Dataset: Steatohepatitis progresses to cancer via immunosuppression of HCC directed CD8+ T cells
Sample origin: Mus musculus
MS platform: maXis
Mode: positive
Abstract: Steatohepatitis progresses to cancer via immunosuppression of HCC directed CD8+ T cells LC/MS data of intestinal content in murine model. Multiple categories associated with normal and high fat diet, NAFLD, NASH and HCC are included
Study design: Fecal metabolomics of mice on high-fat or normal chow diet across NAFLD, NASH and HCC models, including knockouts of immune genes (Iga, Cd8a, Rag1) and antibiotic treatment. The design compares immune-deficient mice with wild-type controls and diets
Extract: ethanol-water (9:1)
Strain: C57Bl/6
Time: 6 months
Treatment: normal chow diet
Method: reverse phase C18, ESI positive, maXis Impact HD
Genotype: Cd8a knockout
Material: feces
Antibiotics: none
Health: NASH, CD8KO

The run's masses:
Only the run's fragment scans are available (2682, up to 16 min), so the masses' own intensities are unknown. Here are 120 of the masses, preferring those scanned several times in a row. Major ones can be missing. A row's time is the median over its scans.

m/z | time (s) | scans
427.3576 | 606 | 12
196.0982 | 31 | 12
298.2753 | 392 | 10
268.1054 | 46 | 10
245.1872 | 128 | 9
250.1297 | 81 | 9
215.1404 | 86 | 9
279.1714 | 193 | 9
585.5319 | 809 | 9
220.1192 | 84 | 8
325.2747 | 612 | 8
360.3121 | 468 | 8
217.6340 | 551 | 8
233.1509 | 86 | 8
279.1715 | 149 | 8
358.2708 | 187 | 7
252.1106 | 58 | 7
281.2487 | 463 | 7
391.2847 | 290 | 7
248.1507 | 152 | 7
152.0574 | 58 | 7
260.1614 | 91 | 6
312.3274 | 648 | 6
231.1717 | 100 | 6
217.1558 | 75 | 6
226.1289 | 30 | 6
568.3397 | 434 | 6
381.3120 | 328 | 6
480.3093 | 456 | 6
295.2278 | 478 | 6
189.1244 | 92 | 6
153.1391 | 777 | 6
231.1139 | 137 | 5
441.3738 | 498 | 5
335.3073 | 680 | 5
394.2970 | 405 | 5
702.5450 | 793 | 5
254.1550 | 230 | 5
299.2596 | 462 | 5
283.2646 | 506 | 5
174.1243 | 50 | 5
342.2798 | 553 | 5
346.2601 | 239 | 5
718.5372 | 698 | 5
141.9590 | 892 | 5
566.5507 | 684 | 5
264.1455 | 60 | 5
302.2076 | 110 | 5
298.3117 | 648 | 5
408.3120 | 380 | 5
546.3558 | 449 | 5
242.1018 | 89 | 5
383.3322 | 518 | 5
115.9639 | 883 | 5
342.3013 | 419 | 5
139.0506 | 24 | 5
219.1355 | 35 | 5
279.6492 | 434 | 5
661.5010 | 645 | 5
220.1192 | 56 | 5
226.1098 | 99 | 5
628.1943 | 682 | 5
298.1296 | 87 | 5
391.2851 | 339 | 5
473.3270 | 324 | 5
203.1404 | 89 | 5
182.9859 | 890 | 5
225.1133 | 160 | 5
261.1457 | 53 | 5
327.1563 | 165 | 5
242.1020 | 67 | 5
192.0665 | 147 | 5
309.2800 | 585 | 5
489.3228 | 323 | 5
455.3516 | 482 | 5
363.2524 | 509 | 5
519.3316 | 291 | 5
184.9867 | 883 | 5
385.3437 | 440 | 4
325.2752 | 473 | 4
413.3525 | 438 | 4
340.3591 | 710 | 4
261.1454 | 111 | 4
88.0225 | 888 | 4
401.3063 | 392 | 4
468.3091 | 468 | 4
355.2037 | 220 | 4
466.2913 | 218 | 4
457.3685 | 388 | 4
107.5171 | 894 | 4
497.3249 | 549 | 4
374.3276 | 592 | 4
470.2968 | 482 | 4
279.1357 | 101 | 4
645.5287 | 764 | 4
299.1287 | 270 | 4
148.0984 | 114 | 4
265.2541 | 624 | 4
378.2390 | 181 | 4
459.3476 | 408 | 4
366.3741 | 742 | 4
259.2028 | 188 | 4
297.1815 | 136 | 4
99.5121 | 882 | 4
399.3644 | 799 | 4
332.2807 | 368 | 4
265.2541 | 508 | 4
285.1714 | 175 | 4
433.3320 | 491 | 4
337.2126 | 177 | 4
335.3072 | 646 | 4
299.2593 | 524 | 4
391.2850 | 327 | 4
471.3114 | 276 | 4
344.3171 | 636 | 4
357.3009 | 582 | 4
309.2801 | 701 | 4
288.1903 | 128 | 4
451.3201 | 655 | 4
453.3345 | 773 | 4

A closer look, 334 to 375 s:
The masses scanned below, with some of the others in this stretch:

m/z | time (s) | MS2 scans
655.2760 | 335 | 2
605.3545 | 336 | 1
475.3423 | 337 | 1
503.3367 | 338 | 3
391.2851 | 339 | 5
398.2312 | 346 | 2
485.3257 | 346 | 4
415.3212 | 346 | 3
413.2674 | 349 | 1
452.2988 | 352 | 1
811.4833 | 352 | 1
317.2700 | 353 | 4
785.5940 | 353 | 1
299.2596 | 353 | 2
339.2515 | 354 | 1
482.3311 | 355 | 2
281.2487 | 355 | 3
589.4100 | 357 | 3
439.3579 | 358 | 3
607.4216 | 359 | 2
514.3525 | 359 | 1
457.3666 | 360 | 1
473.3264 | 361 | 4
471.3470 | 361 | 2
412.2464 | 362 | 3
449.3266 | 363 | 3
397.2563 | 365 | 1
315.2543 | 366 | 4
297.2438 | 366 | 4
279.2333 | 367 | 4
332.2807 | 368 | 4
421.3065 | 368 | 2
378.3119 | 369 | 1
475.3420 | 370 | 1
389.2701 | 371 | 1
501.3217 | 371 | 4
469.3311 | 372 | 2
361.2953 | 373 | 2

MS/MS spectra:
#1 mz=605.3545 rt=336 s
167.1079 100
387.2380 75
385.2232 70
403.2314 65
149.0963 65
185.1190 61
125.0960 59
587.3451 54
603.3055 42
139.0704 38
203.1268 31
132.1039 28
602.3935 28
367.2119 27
Mass differences fit H2O to 587.3451.

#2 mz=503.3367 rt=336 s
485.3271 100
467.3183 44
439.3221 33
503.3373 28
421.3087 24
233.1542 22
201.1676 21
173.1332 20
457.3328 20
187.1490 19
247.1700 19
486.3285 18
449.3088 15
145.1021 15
The ion is C30H47O6+. (p = 1.00). Likely class: Prenol lipids.
Peak formulas, by exact mass:
145.1021: C11H13+
173.1332: C13H17+
187.1490: C14H19+
233.1542: C15H21O2+
247.1700: C16H23O2+
421.3087: C29H41O2+
439.3221: C29H43O3+ loss of CH2O2 + H2O
449.3088: C30H41O3+ loss of 3 H2O
457.3328: C29H45O4+ loss of CH2O2
467.3183: C30H43O4+ loss of 2 H2O
485.3271: C30H45O5+ loss of H2O
503.3373: C30H47O6+ precursor

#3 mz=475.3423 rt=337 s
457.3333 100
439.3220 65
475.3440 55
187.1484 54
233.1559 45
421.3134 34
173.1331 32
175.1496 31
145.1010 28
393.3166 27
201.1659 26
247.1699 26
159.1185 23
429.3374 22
C29H47O5+; most likely C29H46O5 as [M+H]+. No structure assigned. (p = 0.97).
Peak formulas, by exact mass:
145.1010: C11H13+
159.1185: C12H15+
173.1331: C13H17+
175.1496: C13H19+
187.1484: C14H19+
201.1659: C15H21+
233.1559: C15H21O2+
247.1699: C16H23O2+
393.3166: C28H41O+
421.3134: C29H41O2+ loss of 3 H2O
429.3374: C28H45O3+ loss of CH2O2
439.3220: C29H43O3+ loss of 2 H2O
457.3333: C29H45O4+ loss of H2O
475.3440: C29H47O5+ precursor

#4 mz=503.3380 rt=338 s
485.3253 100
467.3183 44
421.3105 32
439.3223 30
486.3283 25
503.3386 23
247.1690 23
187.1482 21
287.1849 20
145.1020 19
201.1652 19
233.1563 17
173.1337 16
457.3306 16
The ion is C30H47O6+. (p = 1.00). Likely class: Prenol lipids.
Peak formulas, by exact mass:
145.1020: C11H13+
173.1337: C13H17+
187.1482: C14H19+
201.1652: C15H21+
247.1690: C16H23O2+
287.1849: C15H27O5+
421.3105: C29H41O2+
439.3223: C29H43O3+ loss of CH2O2 + H2O
457.3306: C29H45O4+ loss of CH2O2
467.3183: C30H43O4+ loss of 2 H2O
485.3253: C30H45O5+ loss of H2O
503.3386: C30H47O6+ precursor

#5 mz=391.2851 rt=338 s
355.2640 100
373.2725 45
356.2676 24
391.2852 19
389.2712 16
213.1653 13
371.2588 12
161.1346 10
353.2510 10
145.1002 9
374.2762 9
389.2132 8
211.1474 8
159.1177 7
The ion is C24H39O4+. (p = 1.00). Likely class: Steroids and steroid derivatives.
Peak formulas, by exact mass:
145.1002: C11H13+
159.1177: C12H15+
211.1474: C16H19+
213.1653: C16H21+
355.2640: C24H35O2+ loss of 2 H2O
373.2725: C24H37O3+ loss of H2O
391.2852: C24H39O4+ precursor

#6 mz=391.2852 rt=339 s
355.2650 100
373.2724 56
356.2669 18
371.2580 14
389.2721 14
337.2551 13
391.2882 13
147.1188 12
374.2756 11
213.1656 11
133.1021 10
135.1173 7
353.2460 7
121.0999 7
The ion is C24H39O4+. (p = 1.00). Likely class: Steroids and steroid derivatives.
Peak formulas, by exact mass:
133.1021: C10H13+
135.1173: C10H15+
213.1656: C16H21+
337.2551: C24H33O+ loss of 3 H2O
355.2650: C24H35O2+ loss of 2 H2O
373.2724: C24H37O3+ loss of H2O
391.2882: C24H39O4+ precursor

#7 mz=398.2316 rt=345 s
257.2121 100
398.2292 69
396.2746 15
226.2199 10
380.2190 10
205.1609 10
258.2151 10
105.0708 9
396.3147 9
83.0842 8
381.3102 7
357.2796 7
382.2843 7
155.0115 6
lysophosphatidylethanolamine; LPE 12:0; C17H36NO7P; [M+H]+.
Peak formulas, by exact mass:
105.0708: C8H9+
155.0115: C3H8O5P+
257.2121: C15H29O3+
380.2190: C17H35NO6P+ loss of H2O
398.2292: C17H37NO7P+ precursor

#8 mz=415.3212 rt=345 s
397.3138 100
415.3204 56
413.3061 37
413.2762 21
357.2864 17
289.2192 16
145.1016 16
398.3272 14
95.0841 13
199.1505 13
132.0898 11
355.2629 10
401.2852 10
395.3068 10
The ion is C27H43O3+. (p = 0.99). Likely class: Steroids and steroid derivatives.
Peak formulas, by exact mass:
145.1016: C11H13+
289.2192: C19H29O2+
355.2629: C24H35O2+ loss of C3H8O
397.3138: C27H41O2+ loss of H2O
415.3204: C27H43O3+ precursor

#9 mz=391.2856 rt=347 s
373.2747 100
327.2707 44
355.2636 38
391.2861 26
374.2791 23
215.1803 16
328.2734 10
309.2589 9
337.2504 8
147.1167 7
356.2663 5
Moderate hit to 12-Ketolithocholic acid, CC(CCC(=O)O)C1CCC2C3CCC4CC(O)CCC4(C)C3CC(=O)C12C; C24H38O4 as [M+H]+. The formula is firmer than the structure. The spectrum does not separate it from 3a,7k-chenodeoxy-cholic-acid (CC(CCC(=O)O)C1CCC2C3C(=O)CC4CC(O)CCC4(C)C3CCC12C). Compound class: Steroids and steroid derivatives.
Peak formulas, by exact mass:
309.2589: C23H33+
355.2636: C24H35O2+ loss of 2 H2O
373.2747: C24H37O3+ loss of H2O
391.2861: C24H39O4+ precursor

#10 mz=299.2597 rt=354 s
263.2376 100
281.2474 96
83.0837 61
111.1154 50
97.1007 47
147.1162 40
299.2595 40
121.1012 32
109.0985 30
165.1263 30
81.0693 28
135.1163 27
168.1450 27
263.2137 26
The ion is C18H35O3+. (p = 0.98).
Candidates for C18H34O3 [M+H]+, with the chance of each:
FA 18:1+1O, CCCCCCCCC1OC1CCCCCCCC(=O)O, p=0.10
not listed, p=0.90
Peak formulas, by exact mass:
81.0693: C6H9+
97.1007: C7H13+
121.1012: C9H13+
135.1163: C10H15+
147.1162: C11H15+
263.2376: C18H31O+ loss of 2 H2O
281.2474: C18H33O2+ loss of H2O
299.2595: C18H35O3+ precursor

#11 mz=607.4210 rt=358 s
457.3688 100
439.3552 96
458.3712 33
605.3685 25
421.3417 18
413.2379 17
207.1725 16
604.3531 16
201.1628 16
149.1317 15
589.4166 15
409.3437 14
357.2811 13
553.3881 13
The ion is C35H59O8+. (p = 0.97).
Candidates for C35H58O8 [M+H]+, with the chance of each:
CC1(C)CC2C3=CCC4C5(C)CCC(O)C(C)(CO)C5CCC4(C)C3(C)CCC2(C)C(OC2OCC(O)C(O)C2O)C1O, p=0.14
CC1(C)CC2C3=CCC4C5(C)CCC(O)C(C)(C)C5CCC4(C)C3(C)CCC2(COC2OCC(O)C(O)C2O)C(O)C1O, p=0.04
not listed, p=0.82
Peak formulas, by exact mass:
149.1317: C11H17+
201.1628: C15H21+
357.2811: C24H37O2+
439.3552: C30H47O2+
457.3688: C30H49O3+
553.3881: C35H53O5+ loss of 3 H2O

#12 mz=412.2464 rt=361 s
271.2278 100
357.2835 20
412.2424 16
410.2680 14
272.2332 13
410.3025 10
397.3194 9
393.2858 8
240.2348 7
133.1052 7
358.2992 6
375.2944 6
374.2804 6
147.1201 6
Lipid: LPE 13:0 (C18H38NO7P, [M+H]+).
Peak formulas, by exact mass:
271.2278: C16H31O3+
412.2424: C18H39NO7P+ precursor

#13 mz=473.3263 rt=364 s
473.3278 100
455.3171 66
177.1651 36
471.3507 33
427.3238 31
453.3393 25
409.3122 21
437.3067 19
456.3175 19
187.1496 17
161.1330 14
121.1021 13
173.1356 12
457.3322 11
The ion is C29H45O5+. (p = 0.99).
Peak formulas, by exact mass:
121.1021: C9H13+
161.1330: C12H17+
177.1651: C13H21+
187.1496: C14H19+
409.3122: C28H41O2+ loss of CH2O2 + H2O
427.3238: C28H43O3+ loss of CH2O2
437.3067: C29H41O3+ loss of 2 H2O
455.3171: C29H43O4+ loss of H2O
473.3278: C29H45O5+ precursor

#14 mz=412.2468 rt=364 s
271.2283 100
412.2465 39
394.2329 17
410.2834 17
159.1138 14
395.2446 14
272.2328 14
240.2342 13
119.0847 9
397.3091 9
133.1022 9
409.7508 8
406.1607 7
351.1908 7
[M+H]+ of LPE 13:0, C18H38NO7P (rule-based lipid annotation).
Peak formulas, by exact mass:
119.0847: C9H11+
133.1022: C10H13+
240.2342: C15H30NO+
271.2283: C16H31O3+
394.2329: C18H37NO6P+ loss of H2O
412.2465: C18H39NO7P+ precursor

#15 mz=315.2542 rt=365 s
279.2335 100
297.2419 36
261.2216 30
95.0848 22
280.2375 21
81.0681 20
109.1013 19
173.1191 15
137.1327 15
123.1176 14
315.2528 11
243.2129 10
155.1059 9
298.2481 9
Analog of FA 18:2;O; mass difference +18.0106, +H2O. Ion formula C18H35O4+. The link is tentative.
Peak formulas, by exact mass:
95.0848: C7H11+
109.1013: C8H13+
123.1176: C9H15+
137.1327: C10H17+
243.2129: C18H27+
261.2216: C18H29O+ loss of 3 H2O
279.2335: C18H31O2+ loss of 2 H2O
297.2419: C18H33O3+ loss of H2O
315.2528: C18H35O4+ precursor

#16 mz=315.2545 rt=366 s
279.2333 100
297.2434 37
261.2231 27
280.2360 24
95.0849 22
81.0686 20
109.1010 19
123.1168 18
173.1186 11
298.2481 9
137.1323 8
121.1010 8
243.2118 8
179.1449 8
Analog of FA 18:2;O; mass difference +18.0106, +H2O. Ion formula C18H35O4+. The link is tentative.
Peak formulas, by exact mass:
95.0849: C7H11+
109.1010: C8H13+
121.1010: C9H13+
123.1168: C9H15+
137.1323: C10H17+
243.2118: C18H27+
261.2231: C18H29O+ loss of 3 H2O
279.2333: C18H31O2+ loss of 2 H2O
297.2434: C18H33O3+ loss of H2O

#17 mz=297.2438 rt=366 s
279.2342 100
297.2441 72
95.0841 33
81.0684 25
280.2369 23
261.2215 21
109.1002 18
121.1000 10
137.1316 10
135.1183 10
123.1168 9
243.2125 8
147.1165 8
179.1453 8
The ion is C18H33O3+. May be an in-source fragment. (p = 1.00).
Peak formulas, by exact mass:
109.1002: C8H13+
123.1168: C9H15+
135.1183: C10H15+
137.1316: C10H17+
147.1165: C11H15+
243.2125: C18H27+ loss of 3 H2O
261.2215: C18H29O+ loss of 2 H2O
279.2342: C18H31O2+ loss of H2O
297.2441: C18H33O3+ precursor

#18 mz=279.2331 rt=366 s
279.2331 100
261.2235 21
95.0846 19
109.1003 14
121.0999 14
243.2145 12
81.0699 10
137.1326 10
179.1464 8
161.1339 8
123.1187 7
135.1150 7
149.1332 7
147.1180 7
The ion is C18H31O2+. May be an in-source fragment. (p = 1.00).
Peak formulas, by exact mass:
81.0699: C6H9+
95.0846: C7H11+
109.1003: C8H13+
137.1326: C10H17+
147.1180: C11H15+
149.1332: C11H17+
161.1339: C12H17+
261.2235: C18H29O+ loss of H2O
279.2331: C18H31O2+ precursor

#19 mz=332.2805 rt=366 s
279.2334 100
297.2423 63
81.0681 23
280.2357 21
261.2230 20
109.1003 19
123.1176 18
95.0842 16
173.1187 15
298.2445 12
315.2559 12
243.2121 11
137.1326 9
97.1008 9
C18H38NO4+; most likely C18H34O4 as [M+NH4]+. No structure assigned. (p = 0.97).
Peak formulas, by exact mass:
97.1008: C7H13+
109.1003: C8H13+
123.1176: C9H15+
137.1326: C10H17+
173.1187: C9H17O3+
243.2121: C18H27+
261.2230: C18H29O+
279.2334: C18H31O2+ loss of 2 H2O + NH3
297.2423: C18H33O3+ loss of H2O + NH3
315.2559: C18H35O4+ loss of NH3

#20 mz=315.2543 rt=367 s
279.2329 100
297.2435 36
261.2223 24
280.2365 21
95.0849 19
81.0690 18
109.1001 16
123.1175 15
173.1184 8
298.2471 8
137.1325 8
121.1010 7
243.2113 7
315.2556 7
Elutes with scan 19, and together they fit one molecule, C18H34O4, as [M+NH4]+ there and [M+H]+ here. The ion is then C18H35O4+.
Peak formulas, by exact mass:
81.0690: C6H9+
95.0849: C7H11+
109.1001: C8H13+
121.1010: C9H13+
123.1175: C9H15+
137.1325: C10H17+
243.2113: C18H27+
261.2223: C18H29O+ loss of 3 H2O
279.2329: C18H31O2+ loss of 2 H2O
297.2435: C18H33O3+ loss of H2O
315.2556: C18H35O4+ precursor

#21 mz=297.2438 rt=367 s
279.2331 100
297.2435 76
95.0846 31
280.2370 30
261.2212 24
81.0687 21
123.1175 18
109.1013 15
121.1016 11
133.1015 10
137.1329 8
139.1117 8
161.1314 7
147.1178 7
Elutes with scan 19, and together they fit one molecule, C18H34O4, as [M+NH4]+ there and [M+H-H2O]+ here. That would make the ion C18H33O3+.
Peak formulas, by exact mass:
81.0687: C6H9+
95.0846: C7H11+
109.1013: C8H13+
121.1016: C9H13+
123.1175: C9H15+
133.1015: C10H13+
137.1329: C10H17+
139.1117: C9H15O+
147.1178: C11H15+
261.2212: C18H29O+ loss of 2 H2O
279.2331: C18H31O2+ loss of H2O
297.2435: C18H33O3+ precursor

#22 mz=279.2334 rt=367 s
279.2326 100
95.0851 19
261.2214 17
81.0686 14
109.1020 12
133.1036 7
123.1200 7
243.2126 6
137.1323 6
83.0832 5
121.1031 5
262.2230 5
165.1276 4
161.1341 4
Comes out with scan 19, and the two masses fit one molecule, C18H34O4, as [M+NH4]+ there and [M+H-2H2O]+ here. The ion is then C18H31O2+.
Peak formulas, by exact mass:
95.0851: C7H11+
109.1020: C8H13+
137.1323: C10H17+
161.1341: C12H17+
165.1276: C11H17O+
243.2126: C18H27+ loss of 2 H2O
261.2214: C18H29O+ loss of H2O
279.2326: C18H31O2+ precursor

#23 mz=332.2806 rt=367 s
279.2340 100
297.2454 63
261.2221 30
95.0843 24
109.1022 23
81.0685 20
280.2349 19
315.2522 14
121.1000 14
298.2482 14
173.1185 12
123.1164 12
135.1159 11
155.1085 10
C18H38NO4+; most likely C18H34O4 as [M+NH4]+. No structure assigned. (p = 0.97).
Peak formulas, by exact mass:
109.1022: C8H13+
123.1164: C9H15+
135.1159: C10H15+
173.1185: C9H17O3+
261.2221: C18H29O+
279.2340: C18H31O2+ loss of 2 H2O + NH3
297.2454: C18H33O3+ loss of H2O + NH3
315.2522: C18H35O4+ loss of NH3

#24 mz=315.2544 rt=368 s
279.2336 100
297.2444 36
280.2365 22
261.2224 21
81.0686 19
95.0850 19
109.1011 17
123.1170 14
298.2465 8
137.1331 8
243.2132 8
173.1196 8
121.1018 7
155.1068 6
Elutes with scan 19, and together they fit one molecule, C18H34O4, as [M+NH4]+ there and [M+H]+ here. That would make the ion C18H35O4+.
Peak formulas, by exact mass:
95.0850: C7H11+
109.1011: C8H13+
121.1018: C9H13+
123.1170: C9H15+
137.1331: C10H17+
243.2132: C18H27+
261.2224: C18H29O+ loss of 3 H2O
279.2336: C18H31O2+ loss of 2 H2O
297.2444: C18H33O3+ loss of H2O

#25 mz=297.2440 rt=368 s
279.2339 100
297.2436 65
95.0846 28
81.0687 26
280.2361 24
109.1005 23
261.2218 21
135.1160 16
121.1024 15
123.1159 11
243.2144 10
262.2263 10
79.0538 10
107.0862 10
Elutes with scan 19, and together they fit one molecule, C18H34O4, as [M+NH4]+ there and [M+H-H2O]+ here. So this ion is probably C18H33O3+.
Peak formulas, by exact mass:
79.0538: C6H7+
81.0687: C6H9+
95.0846: C7H11+
107.0862: C8H11+
109.1005: C8H13+
121.1024: C9H13+
123.1159: C9H15+
135.1160: C10H15+
261.2218: C18H29O+ loss of 2 H2O
279.2339: C18H31O2+ loss of H2O
297.2436: C18H33O3+ precursor

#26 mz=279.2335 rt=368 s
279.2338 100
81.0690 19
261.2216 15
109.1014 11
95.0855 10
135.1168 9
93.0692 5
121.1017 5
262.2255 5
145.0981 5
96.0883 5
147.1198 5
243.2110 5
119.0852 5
Elutes with scan 19, and the two masses fit one molecule, C18H34O4, as [M+NH4]+ there and [M+H-2H2O]+ here. The ion is then C18H31O2+.
Peak formulas, by exact mass:
81.0690: C6H9+
93.0692: C7H9+
95.0855: C7H11+
109.1014: C8H13+
119.0852: C9H11+
121.1017: C9H13+
135.1168: C10H15+
243.2110: C18H27+ loss of 2 H2O
261.2216: C18H29O+ loss of H2O
279.2338: C18H31O2+ precursor

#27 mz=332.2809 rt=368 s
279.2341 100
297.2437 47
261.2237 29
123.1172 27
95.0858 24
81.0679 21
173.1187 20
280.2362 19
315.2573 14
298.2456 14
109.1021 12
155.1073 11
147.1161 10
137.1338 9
C18H38NO4+; most likely C18H34O4 as [M+NH4]+. No structure assigned. (p = 0.97).
Peak formulas, by exact mass:
95.0858: C7H11+
109.1021: C8H13+
123.1172: C9H15+
137.1338: C10H17+
147.1161: C11H15+
155.1073: C9H15O2+
173.1187: C9H17O3+
261.2237: C18H29O+
279.2341: C18H31O2+ loss of 2 H2O + NH3
297.2437: C18H33O3+ loss of H2O + NH3

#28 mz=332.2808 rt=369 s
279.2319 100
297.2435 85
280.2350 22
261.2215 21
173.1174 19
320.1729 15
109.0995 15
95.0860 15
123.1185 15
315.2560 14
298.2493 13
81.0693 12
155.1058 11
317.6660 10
C18H38NO4+; most likely C18H34O4 as [M+NH4]+. No structure assigned. (p = 0.94).
Peak formulas, by exact mass:
81.0693: C6H9+
95.0860: C7H11+
123.1185: C9H15+
155.1058: C9H15O2+
173.1174: C9H17O3+
261.2215: C18H29O+
279.2319: C18H31O2+ loss of 2 H2O + NH3
297.2435: C18H33O3+ loss of H2O + NH3
315.2560: C18H35O4+ loss of NH3

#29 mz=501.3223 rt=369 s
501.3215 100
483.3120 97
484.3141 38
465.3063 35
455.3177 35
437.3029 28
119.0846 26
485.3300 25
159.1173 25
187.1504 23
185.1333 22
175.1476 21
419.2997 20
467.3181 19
The ion is C30H45O6+. (p = 1.00).
Peak formulas, by exact mass:
119.0846: C9H11+
159.1173: C12H15+
175.1476: C13H19+
185.1333: C14H17+
437.3029: C29H41O3+ loss of CH2O2 + H2O
455.3177: C29H43O4+ loss of CH2O2
483.3120: C30H43O5+ loss of H2O
501.3215: C30H45O6+ precursor

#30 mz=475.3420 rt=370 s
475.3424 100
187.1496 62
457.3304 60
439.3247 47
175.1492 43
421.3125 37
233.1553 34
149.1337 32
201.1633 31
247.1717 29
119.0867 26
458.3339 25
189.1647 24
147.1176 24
C29H47O5+; most likely C29H46O5 as [M+H]+. No structure assigned. (p = 0.95).
Peak formulas, by exact mass:
119.0867: C9H11+
147.1176: C11H15+
149.1337: C11H17+
175.1492: C13H19+
187.1496: C14H19+
189.1647: C14H21+
201.1633: C15H21+
233.1553: C15H21O2+
247.1717: C16H23O2+
421.3125: C29H41O2+ loss of 3 H2O
439.3247: C29H43O3+ loss of 2 H2O
457.3304: C29H45O4+ loss of H2O
475.3424: C29H47O5+ precursor

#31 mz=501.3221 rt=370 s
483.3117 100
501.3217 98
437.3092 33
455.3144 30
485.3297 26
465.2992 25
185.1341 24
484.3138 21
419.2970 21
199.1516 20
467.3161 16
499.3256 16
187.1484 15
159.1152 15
The ion is C30H45O6+. (p = 1.00).
Peak formulas, by exact mass:
185.1341: C14H17+
187.1484: C14H19+
419.2970: C29H39O2+
437.3092: C29H41O3+ loss of CH2O2 + H2O
455.3144: C29H43O4+ loss of CH2O2
465.2992: C30H41O4+ loss of 2 H2O
483.3117: C30H43O5+ loss of H2O
501.3217: C30H45O6+ precursor

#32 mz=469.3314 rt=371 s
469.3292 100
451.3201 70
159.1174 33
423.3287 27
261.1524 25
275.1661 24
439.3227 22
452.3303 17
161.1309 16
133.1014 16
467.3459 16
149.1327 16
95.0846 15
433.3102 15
The ion is C30H45O4+. (p = 0.98).
Peak formulas, by exact mass:
95.0846: C7H11+
133.1014: C10H13+
149.1327: C11H17+
159.1174: C12H15+
275.1661: C17H23O3+
423.3287: C29H43O2+ loss of CH2O2
433.3102: C30H41O2+ loss of 2 H2O
439.3227: C29H43O3+ loss of CH2O
451.3201: C30H43O3+ loss of H2O
469.3292: C30H45O4+ precursor

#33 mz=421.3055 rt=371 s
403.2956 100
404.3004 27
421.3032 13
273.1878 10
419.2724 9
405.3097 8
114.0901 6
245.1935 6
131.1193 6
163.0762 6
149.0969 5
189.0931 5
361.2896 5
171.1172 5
The ion is C24H41N2O4+. (p = 0.95).
Peak formulas, by exact mass:
131.1193: C6H15N2O+
149.0969: C10H13O+
163.0762: C10H11O2+
171.1172: C13H15+
273.1878: C18H25O2+
403.2956: C24H39N2O3+ loss of H2O
421.3032: C24H41N2O4+ precursor

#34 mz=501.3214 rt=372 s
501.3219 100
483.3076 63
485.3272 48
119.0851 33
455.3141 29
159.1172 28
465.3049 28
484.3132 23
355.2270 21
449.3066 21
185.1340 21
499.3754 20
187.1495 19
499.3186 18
The ion is C30H45O6+. (p = 0.95).
Peak formulas, by exact mass:
119.0851: C9H11+
159.1172: C12H15+
185.1340: C14H17+
187.1495: C14H19+
355.2270: C23H31O3+
455.3141: C29H43O4+ loss of CH2O2
465.3049: C30H41O4+ loss of 2 H2O
483.3076: C30H43O5+ loss of H2O
501.3219: C30H45O6+ precursor

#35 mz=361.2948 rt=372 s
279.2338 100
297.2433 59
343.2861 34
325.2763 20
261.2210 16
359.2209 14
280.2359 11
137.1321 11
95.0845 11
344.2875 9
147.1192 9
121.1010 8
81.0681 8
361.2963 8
C20H41O5+; most likely C20H40O5 as [M+H]+. No structure assigned. (p = 0.96). Likely class: Fatty Acyls.
Candidates for C20H40O5 [M+H]+, with the chance of each:
12-ethoxy-9,13-dihydroxyoctadecanoic acid, CCCCCC(O)C(CCC(O)CCCCCCCC(=O)O)OCC, p=0.13
ethyl 9,10,18-trihydroxyoctadecanoate, CCOC(=O)CCCCCCCC(O)C(O)CCCCCCCCO, p=0.11
ethyl 9,10,12-trihydroxyoctadecanoate, CCCCCCC(O)CC(O)C(O)CCCCCCCC(=O)OCC, p=0.05
CCOC(CCCCCCCC(=O)O)C(O)CCCCCCCCO (in silico), p=0.05
not listed, p=0.66
Peak formulas, by exact mass:
95.0845: C7H11+
121.1010: C9H13+
137.1321: C10H17+
261.2210: C18H29O+
279.2338: C18H31O2+
297.2433: C18H33O3+
325.2763: C20H37O3+ loss of 2 H2O
343.2861: C20H39O4+ loss of H2O
361.2963: C20H41O5+ precursor

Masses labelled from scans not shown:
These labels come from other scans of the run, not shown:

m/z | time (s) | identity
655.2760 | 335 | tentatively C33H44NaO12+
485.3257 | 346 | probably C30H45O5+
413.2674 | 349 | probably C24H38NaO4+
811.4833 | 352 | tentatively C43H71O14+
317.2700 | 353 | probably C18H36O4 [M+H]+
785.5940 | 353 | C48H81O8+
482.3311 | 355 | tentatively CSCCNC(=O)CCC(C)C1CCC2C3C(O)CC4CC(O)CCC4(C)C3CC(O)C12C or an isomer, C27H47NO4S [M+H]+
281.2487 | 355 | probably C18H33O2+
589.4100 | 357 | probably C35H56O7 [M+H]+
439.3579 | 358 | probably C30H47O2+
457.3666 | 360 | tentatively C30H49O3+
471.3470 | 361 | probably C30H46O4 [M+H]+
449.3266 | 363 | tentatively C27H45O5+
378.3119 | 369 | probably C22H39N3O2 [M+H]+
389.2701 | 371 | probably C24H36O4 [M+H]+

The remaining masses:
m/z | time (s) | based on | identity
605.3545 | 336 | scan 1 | unknown
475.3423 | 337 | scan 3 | probably C29H46O5 [M+H]+
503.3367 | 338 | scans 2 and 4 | C30H47O6+
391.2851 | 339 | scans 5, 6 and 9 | tentatively 12-Ketolithocholic acid or an isomer, C24H38O4 [M+H]+
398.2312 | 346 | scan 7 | LPE 12:0, C17H36NO7P [M+H]+
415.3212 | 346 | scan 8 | C27H43O3+
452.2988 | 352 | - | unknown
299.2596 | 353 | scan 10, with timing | probably [M+H-H2O]+ of the molecule that gives 317.2700 (C18H36O4)
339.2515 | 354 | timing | probably [M+Na]+ of the molecule that gives 317.2700 (C18H36O4)
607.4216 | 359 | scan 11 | C35H59O8+
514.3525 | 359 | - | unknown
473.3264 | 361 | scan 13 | C29H45O5+
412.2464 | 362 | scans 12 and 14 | LPE 13:0, C18H38NO7P [M+H]+
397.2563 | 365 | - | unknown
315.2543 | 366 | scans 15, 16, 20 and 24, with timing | probably [M+H]+ of the molecule that gives 332.2807 (C18H34O4)
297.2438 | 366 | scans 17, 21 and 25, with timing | probably [M+H-H2O]+ of the molecule that gives 332.2807 (C18H34O4)
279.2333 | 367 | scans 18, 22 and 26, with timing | probably [M+H-2H2O]+ of the molecule that gives 332.2807 (C18H34O4)
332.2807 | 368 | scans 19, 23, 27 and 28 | probably C18H34O4 [M+NH4]+
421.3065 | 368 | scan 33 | C24H41N2O4+
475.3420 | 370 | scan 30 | probably C29H46O5 [M+H]+
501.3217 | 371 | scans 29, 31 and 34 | C30H45O6+
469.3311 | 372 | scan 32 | C30H45O4+
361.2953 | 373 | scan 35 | probably C20H40O5 [M+H]+

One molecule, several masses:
- At 353 s, 3 masses probably come from one molecule, C18H36O4: 317.2700 [M+H]+, 339.2515 [M+Na]+ and 299.2596 [M+H-H2O]+.
- At 368 s, 4 masses probably come from one molecule, C18H34O4: 332.2807 [M+NH4]+, 315.2543 [M+H]+, 297.2438 [M+H-H2O]+ and 279.2333 [M+H-2H2O]+.